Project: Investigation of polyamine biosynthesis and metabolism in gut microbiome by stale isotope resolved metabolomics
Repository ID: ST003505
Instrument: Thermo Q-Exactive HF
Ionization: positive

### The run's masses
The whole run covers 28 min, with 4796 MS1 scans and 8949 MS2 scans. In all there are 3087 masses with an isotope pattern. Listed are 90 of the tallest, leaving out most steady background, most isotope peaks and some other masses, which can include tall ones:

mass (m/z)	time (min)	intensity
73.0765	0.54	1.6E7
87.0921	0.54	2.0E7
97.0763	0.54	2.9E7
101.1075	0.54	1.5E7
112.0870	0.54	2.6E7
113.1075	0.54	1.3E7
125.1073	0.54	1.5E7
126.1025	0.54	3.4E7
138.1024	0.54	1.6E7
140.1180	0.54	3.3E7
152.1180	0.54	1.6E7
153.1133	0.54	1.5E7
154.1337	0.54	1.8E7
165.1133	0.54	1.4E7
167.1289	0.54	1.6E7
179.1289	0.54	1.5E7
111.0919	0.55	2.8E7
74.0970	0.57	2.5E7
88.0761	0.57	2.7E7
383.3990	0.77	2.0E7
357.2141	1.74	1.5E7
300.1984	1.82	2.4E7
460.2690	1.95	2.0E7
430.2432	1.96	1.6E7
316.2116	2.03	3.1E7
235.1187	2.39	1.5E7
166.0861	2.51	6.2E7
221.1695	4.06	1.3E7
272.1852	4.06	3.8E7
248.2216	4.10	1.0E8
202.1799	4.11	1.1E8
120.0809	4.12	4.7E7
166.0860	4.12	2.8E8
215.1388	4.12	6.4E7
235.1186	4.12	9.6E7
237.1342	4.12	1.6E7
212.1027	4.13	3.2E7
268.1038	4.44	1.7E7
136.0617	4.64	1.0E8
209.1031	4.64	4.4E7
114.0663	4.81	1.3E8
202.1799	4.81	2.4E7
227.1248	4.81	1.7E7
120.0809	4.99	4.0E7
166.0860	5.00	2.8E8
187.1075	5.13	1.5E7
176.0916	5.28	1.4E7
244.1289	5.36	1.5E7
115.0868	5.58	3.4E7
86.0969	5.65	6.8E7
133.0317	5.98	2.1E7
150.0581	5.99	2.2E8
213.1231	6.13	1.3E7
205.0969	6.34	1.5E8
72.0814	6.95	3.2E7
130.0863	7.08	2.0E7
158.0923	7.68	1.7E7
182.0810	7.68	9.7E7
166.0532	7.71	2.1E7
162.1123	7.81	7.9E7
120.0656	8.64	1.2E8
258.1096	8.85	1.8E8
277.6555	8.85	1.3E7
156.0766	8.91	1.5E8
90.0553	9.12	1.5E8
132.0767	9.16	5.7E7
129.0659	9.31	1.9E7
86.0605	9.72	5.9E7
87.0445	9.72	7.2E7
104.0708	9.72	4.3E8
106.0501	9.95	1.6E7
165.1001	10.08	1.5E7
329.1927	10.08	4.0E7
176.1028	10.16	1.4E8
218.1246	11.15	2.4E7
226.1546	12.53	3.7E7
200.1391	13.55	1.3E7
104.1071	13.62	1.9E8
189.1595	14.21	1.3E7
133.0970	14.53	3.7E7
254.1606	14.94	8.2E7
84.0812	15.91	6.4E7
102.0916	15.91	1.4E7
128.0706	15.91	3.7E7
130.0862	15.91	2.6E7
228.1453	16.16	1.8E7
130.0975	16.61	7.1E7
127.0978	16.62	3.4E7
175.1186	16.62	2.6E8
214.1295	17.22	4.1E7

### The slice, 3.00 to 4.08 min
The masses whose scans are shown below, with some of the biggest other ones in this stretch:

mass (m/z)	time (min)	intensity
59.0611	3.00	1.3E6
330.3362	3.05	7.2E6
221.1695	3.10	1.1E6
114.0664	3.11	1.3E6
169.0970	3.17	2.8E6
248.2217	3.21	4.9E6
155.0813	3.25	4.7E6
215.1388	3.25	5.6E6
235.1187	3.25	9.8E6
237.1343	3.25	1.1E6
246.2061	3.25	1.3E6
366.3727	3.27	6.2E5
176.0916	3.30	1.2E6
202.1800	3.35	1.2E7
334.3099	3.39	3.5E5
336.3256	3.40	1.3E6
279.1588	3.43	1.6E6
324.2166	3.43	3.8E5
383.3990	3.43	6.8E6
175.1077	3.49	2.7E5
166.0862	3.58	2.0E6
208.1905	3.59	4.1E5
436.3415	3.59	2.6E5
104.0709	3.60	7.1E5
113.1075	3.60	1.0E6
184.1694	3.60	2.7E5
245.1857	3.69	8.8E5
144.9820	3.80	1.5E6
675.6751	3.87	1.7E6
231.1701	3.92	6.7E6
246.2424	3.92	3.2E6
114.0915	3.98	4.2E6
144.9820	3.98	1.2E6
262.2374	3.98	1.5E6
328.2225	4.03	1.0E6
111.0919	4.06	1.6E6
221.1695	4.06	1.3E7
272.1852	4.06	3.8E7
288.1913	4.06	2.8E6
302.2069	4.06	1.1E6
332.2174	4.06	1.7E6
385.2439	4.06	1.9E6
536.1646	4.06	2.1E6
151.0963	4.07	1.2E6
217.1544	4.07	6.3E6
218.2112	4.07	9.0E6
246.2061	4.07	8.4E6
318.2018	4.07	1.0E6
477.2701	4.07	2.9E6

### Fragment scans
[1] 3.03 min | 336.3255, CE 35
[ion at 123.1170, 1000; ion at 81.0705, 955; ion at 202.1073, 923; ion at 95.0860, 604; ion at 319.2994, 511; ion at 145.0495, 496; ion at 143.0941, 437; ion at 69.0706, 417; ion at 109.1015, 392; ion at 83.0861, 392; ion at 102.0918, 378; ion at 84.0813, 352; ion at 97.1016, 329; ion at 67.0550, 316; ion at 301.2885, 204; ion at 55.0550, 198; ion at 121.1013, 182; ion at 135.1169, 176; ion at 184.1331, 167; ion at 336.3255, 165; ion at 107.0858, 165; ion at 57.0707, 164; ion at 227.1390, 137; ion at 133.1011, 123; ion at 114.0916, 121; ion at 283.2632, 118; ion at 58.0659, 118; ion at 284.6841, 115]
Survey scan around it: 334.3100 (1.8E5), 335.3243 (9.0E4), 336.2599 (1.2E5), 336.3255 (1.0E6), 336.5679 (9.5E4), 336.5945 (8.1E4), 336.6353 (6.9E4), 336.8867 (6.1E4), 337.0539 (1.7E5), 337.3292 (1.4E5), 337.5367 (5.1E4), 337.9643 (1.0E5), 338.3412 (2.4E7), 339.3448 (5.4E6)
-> Ion formula C22H42NO+; adduct and structure open.
Fragment ions:
55.0550: C4H7+
57.0707: C4H9+
58.0659: C3H8N+
67.0550: C5H7+
69.0706: C5H9+
81.0705: C6H9+
83.0861: C6H11+
84.0813: C5H10N+
95.0860: C7H11+
97.1016: C7H13+
102.0918: C5H12NO+
107.0858: C8H11+
109.1015: C8H13+
114.0916: C6H12NO+
121.1013: C9H13+
123.1170: C9H15+
133.1011: C10H13+
135.1169: C10H15+
319.2994: C22H39O+ (loss of NH3)
336.3255: C22H42NO+ precursor

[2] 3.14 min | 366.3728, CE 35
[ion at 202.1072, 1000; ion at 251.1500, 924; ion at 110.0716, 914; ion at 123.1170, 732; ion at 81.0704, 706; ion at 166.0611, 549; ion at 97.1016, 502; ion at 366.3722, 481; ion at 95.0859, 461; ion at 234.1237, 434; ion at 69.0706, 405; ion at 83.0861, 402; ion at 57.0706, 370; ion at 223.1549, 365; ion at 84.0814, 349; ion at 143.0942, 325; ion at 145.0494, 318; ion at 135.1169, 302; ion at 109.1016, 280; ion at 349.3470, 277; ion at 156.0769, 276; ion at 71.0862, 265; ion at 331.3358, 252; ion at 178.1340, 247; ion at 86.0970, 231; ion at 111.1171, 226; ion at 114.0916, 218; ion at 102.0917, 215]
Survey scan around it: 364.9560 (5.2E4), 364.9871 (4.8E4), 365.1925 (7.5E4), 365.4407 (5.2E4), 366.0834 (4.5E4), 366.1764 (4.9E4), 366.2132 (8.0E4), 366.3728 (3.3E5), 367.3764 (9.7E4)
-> Ion formula probably C24H48NO+.
Fragment ions:
57.0706: C4H9+
69.0706: C5H9+
71.0862: C5H11+
81.0704: C6H9+
83.0861: C6H11+
84.0814: C5H10N+
86.0970: C5H12N+
95.0859: C7H11+
97.1016: C7H13+
102.0917: C5H12NO+
109.1016: C8H13+
111.1171: C8H15+
114.0916: C6H12NO+
123.1170: C9H15+
135.1169: C10H15+
331.3358: C24H43+ (loss of H2O + NH3)
349.3470: C24H45O+ (loss of NH3)
366.3722: C24H48NO+ precursor

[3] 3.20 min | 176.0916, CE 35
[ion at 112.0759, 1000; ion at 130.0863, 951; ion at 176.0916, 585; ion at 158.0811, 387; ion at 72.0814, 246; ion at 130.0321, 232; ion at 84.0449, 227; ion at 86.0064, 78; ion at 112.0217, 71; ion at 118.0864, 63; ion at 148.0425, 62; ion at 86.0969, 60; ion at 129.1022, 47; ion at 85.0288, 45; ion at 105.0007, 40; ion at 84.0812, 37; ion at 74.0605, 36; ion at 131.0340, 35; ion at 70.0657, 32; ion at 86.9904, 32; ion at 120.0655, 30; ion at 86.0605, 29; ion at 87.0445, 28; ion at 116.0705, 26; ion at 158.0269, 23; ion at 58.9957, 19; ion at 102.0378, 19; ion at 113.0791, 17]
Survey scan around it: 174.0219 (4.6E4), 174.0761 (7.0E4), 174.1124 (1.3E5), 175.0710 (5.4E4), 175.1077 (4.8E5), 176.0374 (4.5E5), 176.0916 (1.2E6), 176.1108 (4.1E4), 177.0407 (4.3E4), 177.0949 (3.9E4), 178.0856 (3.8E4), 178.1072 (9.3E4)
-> Ion formula C7H14NO4+; adduct and structure open.
Fragment ions:
72.0814: C4H10N+
84.0449: C4H6NO+ (loss of C3H8O3)
85.0288: C4H5O2+ (loss of C3H9NO2)
86.0969: C5H12N+ (loss of C2H2O4)
112.0759: C6H10NO+ (loss of CH2O2 + H2O)
118.0864: C5H12NO2+ (loss of C2H2O2)
130.0863: C6H12NO2+ (loss of CH2O2)
158.0811: C7H12NO3+ (loss of H2O)
176.0916: C7H14NO4+ precursor

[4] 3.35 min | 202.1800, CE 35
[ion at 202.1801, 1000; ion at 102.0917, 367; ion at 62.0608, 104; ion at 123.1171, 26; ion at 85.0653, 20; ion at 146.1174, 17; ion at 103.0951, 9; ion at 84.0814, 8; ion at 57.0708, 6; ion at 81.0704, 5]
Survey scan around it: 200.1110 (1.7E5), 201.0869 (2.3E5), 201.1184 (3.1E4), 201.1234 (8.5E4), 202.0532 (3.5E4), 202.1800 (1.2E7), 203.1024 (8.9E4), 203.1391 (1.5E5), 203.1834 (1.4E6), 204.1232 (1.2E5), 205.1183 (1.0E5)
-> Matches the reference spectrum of 4-Hydroxy-1-(2-hydroxyethyl)-2,2,6,6-tetramethylpiperidine. Formula C11H23NO2, ion [M+H]+, structure CC1(C)CC(O)CC(C)(C)N1CCO. Regioisomers cannot be ruled out by MS2.
Fragment ions:
62.0608: C2H8NO+
81.0704: C6H9+
84.0814: C5H10N+ tetrahydropyridinium (piperidine type)
85.0653: C5H9O+
102.0917: C5H12NO+
123.1171: C9H15+
146.1174: C7H16NO2+ (loss of C4H8)
202.1801: C11H24NO2+ precursor

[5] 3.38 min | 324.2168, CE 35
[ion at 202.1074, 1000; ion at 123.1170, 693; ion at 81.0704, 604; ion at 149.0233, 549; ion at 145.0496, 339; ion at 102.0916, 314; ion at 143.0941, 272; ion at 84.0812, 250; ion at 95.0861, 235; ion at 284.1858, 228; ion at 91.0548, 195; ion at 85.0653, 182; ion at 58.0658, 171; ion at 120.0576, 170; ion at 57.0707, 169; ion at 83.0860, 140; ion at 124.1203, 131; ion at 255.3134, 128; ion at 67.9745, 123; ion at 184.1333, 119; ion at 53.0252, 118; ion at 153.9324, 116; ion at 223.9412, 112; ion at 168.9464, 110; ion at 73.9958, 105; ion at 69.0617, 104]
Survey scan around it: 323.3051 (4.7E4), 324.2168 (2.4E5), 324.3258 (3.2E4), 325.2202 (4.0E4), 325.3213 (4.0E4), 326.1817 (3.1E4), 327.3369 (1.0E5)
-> Ion formula probably C18H30NO4+.
Fragment ions:
57.0707: C4H9+
58.0658: C3H8N+
81.0704: C6H9+
83.0860: C6H11+
84.0812: C5H10N+
85.0653: C5H9O+
91.0548: C7H7+
95.0861: C7H11+
102.0916: C5H12NO+
120.0576: C8H8O+•
123.1170: C9H15+
145.0496: C6H9O4+
149.0233: C8H5O3+
184.1333: C10H18NO2+
202.1074: C9H16NO4+
284.1858: C15H26NO4+ (loss of C3H4)

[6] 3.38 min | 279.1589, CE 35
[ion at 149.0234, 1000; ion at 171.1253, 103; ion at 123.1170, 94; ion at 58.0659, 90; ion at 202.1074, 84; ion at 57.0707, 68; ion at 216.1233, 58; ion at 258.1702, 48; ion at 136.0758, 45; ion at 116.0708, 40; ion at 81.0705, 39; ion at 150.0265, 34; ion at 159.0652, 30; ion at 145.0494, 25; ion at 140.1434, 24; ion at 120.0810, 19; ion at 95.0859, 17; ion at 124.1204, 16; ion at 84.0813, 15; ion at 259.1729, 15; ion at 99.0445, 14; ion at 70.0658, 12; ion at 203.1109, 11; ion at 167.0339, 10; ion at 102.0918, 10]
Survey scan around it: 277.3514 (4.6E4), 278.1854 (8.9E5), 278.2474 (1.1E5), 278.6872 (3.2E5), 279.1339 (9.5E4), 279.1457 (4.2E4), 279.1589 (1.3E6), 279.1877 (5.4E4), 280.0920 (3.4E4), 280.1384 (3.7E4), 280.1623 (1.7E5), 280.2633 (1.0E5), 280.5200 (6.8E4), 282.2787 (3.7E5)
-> Ion formula C16H23O4+; adduct and structure open. Class: Benzene and substituted derivatives.
Chance of each structure for C16H22O4 [M+H]+:
Dibutyl phthalate, CCCCOC(=O)c1ccccc1C(=O)OCCCC (0.24)
Diisobutyl phthalate, CC(C)COC(=O)c1ccccc1C(=O)OCC(C)C (0.11)
Octyl hydrogen phthalate, CCCCCCCCOC(=O)c1ccccc1C(=O)O (0.04)
something else (0.61)
Fragment ions:
57.0707: C4H9+
123.1170: C9H15+
149.0234: C8H5O3+

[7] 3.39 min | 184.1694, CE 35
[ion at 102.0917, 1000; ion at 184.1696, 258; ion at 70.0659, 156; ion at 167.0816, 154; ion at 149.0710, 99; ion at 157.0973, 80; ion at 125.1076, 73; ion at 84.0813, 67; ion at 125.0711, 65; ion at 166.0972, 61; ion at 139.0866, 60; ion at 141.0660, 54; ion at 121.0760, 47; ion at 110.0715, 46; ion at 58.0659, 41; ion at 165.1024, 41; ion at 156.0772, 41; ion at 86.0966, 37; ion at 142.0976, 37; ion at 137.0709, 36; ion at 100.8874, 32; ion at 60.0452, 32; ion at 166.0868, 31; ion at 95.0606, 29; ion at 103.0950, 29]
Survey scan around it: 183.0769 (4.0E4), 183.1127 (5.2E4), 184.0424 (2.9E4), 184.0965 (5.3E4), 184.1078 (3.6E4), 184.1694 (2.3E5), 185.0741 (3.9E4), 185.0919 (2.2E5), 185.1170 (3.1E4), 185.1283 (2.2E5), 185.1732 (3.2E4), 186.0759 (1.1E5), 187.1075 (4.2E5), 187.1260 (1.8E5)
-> Ion formula C11H22NO+; adduct and structure open. This ion alone may not settle the call.
Fragment ions:
58.0659: C3H8N+
70.0659: C4H8N+
84.0813: C5H10N+
102.0917: C5H12NO+ (loss of C6H10)
184.1696: C11H22NO+ precursor

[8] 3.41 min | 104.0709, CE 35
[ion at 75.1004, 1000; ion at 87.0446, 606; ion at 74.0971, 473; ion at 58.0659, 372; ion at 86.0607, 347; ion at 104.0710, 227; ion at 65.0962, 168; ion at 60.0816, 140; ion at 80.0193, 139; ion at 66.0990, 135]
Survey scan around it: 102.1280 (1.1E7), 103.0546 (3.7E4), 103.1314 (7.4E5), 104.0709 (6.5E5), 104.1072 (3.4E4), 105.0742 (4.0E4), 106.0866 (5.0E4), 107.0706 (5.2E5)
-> Ion C4H10NO2+, likely [M+H]+ of C4H9NO2; structure open.

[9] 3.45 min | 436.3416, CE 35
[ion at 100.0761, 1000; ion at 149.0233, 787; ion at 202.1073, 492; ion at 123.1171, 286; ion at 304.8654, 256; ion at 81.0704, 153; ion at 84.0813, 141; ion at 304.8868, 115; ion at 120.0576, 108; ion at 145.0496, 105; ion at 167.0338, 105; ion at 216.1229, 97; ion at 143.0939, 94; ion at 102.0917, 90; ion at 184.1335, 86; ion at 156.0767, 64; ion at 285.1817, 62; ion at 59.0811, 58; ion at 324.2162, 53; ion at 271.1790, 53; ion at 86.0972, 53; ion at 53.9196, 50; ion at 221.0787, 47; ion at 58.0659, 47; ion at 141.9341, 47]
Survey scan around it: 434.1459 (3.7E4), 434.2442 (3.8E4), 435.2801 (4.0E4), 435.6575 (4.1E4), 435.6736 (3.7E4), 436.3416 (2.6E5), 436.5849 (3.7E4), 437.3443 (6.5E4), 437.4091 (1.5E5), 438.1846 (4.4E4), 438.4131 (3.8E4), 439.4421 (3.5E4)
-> Ion formula probably C26H46NO4+.
Fragment ions:
58.0659: C3H8N+
81.0704: C6H9+
84.0813: C5H10N+
86.0972: C5H12N+
100.0761: C5H10NO+
102.0917: C5H12NO+
120.0576: C8H8O+•
123.1171: C9H15+
145.0496: C6H9O4+
149.0233: C8H5O3+
167.0338: C8H7O4+
184.1335: C10H18NO2+
202.1073: C9H16NO4+
216.1229: C10H18NO4+

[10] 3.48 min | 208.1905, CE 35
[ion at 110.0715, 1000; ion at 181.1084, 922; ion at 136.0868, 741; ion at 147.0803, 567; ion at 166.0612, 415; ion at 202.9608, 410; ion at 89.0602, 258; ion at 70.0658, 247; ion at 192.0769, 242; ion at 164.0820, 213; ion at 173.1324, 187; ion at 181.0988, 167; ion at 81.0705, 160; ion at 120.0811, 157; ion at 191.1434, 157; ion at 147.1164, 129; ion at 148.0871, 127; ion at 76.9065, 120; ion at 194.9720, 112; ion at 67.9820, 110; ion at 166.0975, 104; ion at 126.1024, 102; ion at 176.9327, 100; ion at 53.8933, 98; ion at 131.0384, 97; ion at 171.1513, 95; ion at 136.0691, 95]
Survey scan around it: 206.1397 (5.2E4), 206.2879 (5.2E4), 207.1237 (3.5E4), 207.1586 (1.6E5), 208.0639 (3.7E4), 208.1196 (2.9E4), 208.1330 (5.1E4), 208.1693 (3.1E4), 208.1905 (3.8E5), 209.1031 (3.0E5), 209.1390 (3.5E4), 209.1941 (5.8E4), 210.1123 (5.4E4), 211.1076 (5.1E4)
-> Not annotated.

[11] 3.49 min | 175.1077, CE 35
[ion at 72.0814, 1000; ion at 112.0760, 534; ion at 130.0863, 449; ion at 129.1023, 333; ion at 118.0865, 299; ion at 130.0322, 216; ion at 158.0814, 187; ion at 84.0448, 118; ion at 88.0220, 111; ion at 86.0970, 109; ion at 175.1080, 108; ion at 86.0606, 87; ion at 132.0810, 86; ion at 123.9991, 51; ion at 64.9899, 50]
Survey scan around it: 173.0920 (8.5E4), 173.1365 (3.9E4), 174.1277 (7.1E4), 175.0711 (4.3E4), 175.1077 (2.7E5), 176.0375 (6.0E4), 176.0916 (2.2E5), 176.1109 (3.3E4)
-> Ion formula C7H15N2O3+; adduct and structure open. This ion alone may not settle the call.
Fragment ions:
72.0814: C4H10N+
84.0448: C4H6NO+ (loss of C3H9NO2)
86.0606: C4H8NO+ (loss of C3H7NO2)
86.0970: C5H12N+ (loss of C2H3NO3)
112.0760: C6H10NO+ (loss of CH5NO2)
118.0865: C5H12NO2+ (loss of C2H3NO)
129.1023: C6H13N2O+ (loss of CH2O2)
130.0863: C6H12NO2+ (loss of CH3NO)
158.0814: C7H12NO3+ (loss of NH3)
175.1080: C7H15N2O3+ precursor

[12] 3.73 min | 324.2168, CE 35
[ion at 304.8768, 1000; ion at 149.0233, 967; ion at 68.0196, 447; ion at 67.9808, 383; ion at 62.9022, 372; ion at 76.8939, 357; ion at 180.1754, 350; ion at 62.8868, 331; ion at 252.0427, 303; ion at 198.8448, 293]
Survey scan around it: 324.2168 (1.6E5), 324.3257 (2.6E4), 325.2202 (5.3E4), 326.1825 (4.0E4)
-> Ion formula C18H30NO4+; adduct and structure open. A better scan would help confirm this. Some main peaks are unassigned, so the spectrum may be mixed.

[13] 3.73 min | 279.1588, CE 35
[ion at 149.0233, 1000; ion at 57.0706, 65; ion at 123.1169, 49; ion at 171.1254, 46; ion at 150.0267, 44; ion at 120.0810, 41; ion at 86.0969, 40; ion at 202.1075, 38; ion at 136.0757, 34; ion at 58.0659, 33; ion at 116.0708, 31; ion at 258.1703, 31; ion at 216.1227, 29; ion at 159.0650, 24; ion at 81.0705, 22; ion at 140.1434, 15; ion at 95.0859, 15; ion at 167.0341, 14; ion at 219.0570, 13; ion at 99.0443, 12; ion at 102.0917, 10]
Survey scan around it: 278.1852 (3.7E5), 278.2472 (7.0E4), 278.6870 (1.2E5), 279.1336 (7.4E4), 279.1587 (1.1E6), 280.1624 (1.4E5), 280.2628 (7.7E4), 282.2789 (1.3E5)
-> Ion C16H23O4+, likely [M+H]+ of C16H22O4; structure open. A better scan would help confirm this.
Fragment ions:
57.0706: C4H9+
123.1169: C9H15+
149.0233: C8H5O3+

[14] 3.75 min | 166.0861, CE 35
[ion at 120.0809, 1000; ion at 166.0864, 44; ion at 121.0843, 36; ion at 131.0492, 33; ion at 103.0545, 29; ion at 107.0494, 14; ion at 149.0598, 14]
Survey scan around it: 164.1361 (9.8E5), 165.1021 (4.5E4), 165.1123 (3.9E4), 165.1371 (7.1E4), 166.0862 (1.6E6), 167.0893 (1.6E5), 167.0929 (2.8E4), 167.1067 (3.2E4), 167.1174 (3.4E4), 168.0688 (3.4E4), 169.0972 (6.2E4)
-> Neutral formula C9H11NO2 ([M+H]+); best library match Phenylalanine, SMILES c1cccc(CC(N)C(=O)O)c1.
Fragment ions:
103.0545: C8H7+ (loss of CH5NO2)
107.0494: C7H7O+ (loss of C2H5NO)
120.0809: C8H10N+ (loss of CH2O2)
131.0492: C9H7O+ (loss of H2O + NH3)
149.0598: C9H9O2+ (loss of NH3)
166.0864: C9H12NO2+ precursor

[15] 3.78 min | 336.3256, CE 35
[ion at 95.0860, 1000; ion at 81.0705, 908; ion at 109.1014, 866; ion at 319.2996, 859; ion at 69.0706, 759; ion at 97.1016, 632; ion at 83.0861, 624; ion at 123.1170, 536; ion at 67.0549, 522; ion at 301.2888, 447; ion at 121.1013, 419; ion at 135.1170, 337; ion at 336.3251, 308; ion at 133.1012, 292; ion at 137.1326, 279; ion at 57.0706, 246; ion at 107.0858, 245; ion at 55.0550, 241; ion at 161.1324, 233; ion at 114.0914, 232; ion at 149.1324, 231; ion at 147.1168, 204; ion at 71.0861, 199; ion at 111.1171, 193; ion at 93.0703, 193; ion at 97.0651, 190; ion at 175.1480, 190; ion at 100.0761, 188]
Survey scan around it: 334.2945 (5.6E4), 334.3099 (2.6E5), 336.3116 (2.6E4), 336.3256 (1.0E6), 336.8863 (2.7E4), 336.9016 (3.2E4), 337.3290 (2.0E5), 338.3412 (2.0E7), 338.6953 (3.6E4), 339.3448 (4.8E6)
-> Ion C22H42NO+, likely [M+H]+ of C22H41NO; structure open.
Fragment ions:
55.0550: C4H7+
57.0706: C4H9+
67.0549: C5H7+
69.0706: C5H9+
71.0861: C5H11+
81.0705: C6H9+
83.0861: C6H11+
93.0703: C7H9+
95.0860: C7H11+
97.0651: C6H9O+
97.1016: C7H13+
100.0761: C5H10NO+
107.0858: C8H11+
109.1014: C8H13+
111.1171: C8H15+
114.0914: C6H12NO+
121.1013: C9H13+
123.1170: C9H15+
133.1012: C10H13+
135.1170: C10H15+
137.1326: C10H17+
147.1168: C11H15+
149.1324: C11H17+
161.1324: C12H17+
175.1480: C13H19+
301.2888: C22H37+ (loss of H2O + NH3)
319.2996: C22H39O+ (loss of NH3)
336.3251: C22H42NO+ precursor

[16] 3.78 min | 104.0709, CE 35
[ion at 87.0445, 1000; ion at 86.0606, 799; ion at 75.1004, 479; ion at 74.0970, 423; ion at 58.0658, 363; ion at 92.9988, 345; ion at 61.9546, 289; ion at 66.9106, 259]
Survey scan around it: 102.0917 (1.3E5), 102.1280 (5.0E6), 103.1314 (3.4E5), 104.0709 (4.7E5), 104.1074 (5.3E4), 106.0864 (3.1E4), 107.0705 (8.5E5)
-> Ion C4H10NO2+, likely [M+H]+ of C4H9NO2; structure open.
Chance of each structure for C4H9NO2 [M+H]+:
3-aminoisobutanoic acid, CC(CN)C(=O)O (0.30)
gamma-Aminobutyric acid, NCCCC(=O)O (0.08)
something else (0.62)
Fragment ions:
58.0658: C3H8N+ (loss of CH2O2)
86.0606: C4H8NO+ (loss of H2O)
87.0445: C4H7O2+ (loss of NH3)

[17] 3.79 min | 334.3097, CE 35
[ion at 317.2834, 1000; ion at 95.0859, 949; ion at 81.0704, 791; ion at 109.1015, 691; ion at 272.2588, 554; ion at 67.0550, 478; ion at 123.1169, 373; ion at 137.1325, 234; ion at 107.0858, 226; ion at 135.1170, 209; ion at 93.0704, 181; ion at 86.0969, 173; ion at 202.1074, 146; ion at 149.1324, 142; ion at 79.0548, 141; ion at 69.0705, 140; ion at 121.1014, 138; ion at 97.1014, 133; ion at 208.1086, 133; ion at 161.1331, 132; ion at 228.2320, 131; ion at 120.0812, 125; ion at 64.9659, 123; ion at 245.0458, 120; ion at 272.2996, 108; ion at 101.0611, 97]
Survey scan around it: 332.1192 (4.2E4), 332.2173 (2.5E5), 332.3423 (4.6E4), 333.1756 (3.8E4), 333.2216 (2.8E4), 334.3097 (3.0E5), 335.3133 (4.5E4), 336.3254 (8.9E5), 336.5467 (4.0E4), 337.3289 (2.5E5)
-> Ion formula C22H40NO+; adduct and structure open.
Fragment ions:
67.0550: C5H7+
69.0705: C5H9+
79.0548: C6H7+
81.0704: C6H9+
86.0969: C5H12N+
93.0704: C7H9+
95.0859: C7H11+
97.1014: C7H13+
107.0858: C8H11+
109.1015: C8H13+
120.0812: C8H10N+
121.1014: C9H13+
123.1169: C9H15+
135.1170: C10H15+
137.1325: C10H17+
149.1324: C11H17+
161.1331: C12H17+
228.2320: C14H30NO+
317.2834: C22H37O+ (loss of NH3)

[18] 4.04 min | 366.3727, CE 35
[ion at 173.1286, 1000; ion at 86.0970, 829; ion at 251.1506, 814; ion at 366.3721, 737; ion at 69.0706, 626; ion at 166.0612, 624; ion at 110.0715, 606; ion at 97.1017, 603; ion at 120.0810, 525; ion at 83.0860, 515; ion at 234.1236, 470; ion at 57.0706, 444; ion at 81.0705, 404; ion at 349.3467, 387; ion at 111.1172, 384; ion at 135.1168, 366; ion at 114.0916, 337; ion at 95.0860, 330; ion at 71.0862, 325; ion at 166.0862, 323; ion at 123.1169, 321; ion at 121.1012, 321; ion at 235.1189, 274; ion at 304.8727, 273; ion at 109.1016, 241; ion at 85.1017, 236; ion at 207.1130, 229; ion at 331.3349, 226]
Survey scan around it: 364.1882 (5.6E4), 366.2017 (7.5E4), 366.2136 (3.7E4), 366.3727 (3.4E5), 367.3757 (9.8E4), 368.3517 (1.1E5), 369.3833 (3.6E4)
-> Ion formula probably C24H48NO+.
Fragment ions:
57.0706: C4H9+
69.0706: C5H9+
71.0862: C5H11+
81.0705: C6H9+
83.0860: C6H11+
85.1017: C6H13+
86.0970: C5H12N+
95.0860: C7H11+
97.1017: C7H13+
109.1016: C8H13+
111.1172: C8H15+
114.0916: C6H12NO+
121.1012: C9H13+
123.1169: C9H15+
135.1168: C10H15+
349.3467: C24H45O+ (loss of NH3)
366.3721: C24H48NO+ precursor

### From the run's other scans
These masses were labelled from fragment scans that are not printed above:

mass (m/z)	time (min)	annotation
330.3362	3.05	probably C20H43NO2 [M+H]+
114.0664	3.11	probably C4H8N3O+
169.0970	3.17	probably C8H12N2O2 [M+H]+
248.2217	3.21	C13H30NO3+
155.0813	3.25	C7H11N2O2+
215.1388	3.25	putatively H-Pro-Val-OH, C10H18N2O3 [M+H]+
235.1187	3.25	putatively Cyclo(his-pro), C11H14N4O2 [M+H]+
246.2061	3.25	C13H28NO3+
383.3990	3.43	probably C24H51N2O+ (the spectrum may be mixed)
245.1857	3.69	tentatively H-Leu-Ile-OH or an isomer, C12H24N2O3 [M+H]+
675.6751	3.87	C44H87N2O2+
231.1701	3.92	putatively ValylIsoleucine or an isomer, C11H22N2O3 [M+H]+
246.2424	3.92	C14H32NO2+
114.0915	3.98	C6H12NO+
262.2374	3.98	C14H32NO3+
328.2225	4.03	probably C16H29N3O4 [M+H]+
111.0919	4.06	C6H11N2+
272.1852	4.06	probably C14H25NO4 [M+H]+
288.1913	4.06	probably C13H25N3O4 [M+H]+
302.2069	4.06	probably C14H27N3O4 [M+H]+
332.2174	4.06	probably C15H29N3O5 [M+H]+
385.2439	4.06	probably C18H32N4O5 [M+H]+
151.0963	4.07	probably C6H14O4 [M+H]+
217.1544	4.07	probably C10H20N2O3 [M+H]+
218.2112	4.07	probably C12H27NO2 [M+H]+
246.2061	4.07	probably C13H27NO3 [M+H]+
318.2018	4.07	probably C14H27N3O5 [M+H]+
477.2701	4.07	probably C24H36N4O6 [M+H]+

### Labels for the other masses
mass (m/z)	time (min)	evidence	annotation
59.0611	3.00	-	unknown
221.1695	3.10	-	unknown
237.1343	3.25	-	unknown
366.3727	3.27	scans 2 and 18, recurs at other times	tentatively C24H48NO+ (perhaps background, or a peak's tail)
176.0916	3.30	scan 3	C7H14NO4+
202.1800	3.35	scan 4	putatively 4-Hydroxy-1-(2-hydroxyethyl)-2,2,6,6-tetramethylpiperidine, C11H23NO2 [M+H]+, usually a lab contaminant
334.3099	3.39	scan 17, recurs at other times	C22H40NO+ (perhaps background, or a peak's tail)
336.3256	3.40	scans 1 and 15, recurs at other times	probably C22H41NO [M+H]+ (perhaps background, or a peak's tail)
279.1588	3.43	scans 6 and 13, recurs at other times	probably C16H22O4 [M+H]+ (perhaps background, or a peak's tail)
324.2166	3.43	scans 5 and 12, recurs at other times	tentatively C18H30NO4+ (perhaps background, or a peak's tail)
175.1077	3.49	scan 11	probably C7H15N2O3+
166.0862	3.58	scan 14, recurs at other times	putatively Phenylalanine, C9H11NO2 [M+H]+ (perhaps background, or a peak's tail)
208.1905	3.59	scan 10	unknown
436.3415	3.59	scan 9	tentatively C26H46NO4+
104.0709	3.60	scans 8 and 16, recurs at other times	probably C4H9NO2 [M+H]+ (perhaps background, or a peak's tail)
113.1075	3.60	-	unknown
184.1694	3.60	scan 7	probably C11H22NO+
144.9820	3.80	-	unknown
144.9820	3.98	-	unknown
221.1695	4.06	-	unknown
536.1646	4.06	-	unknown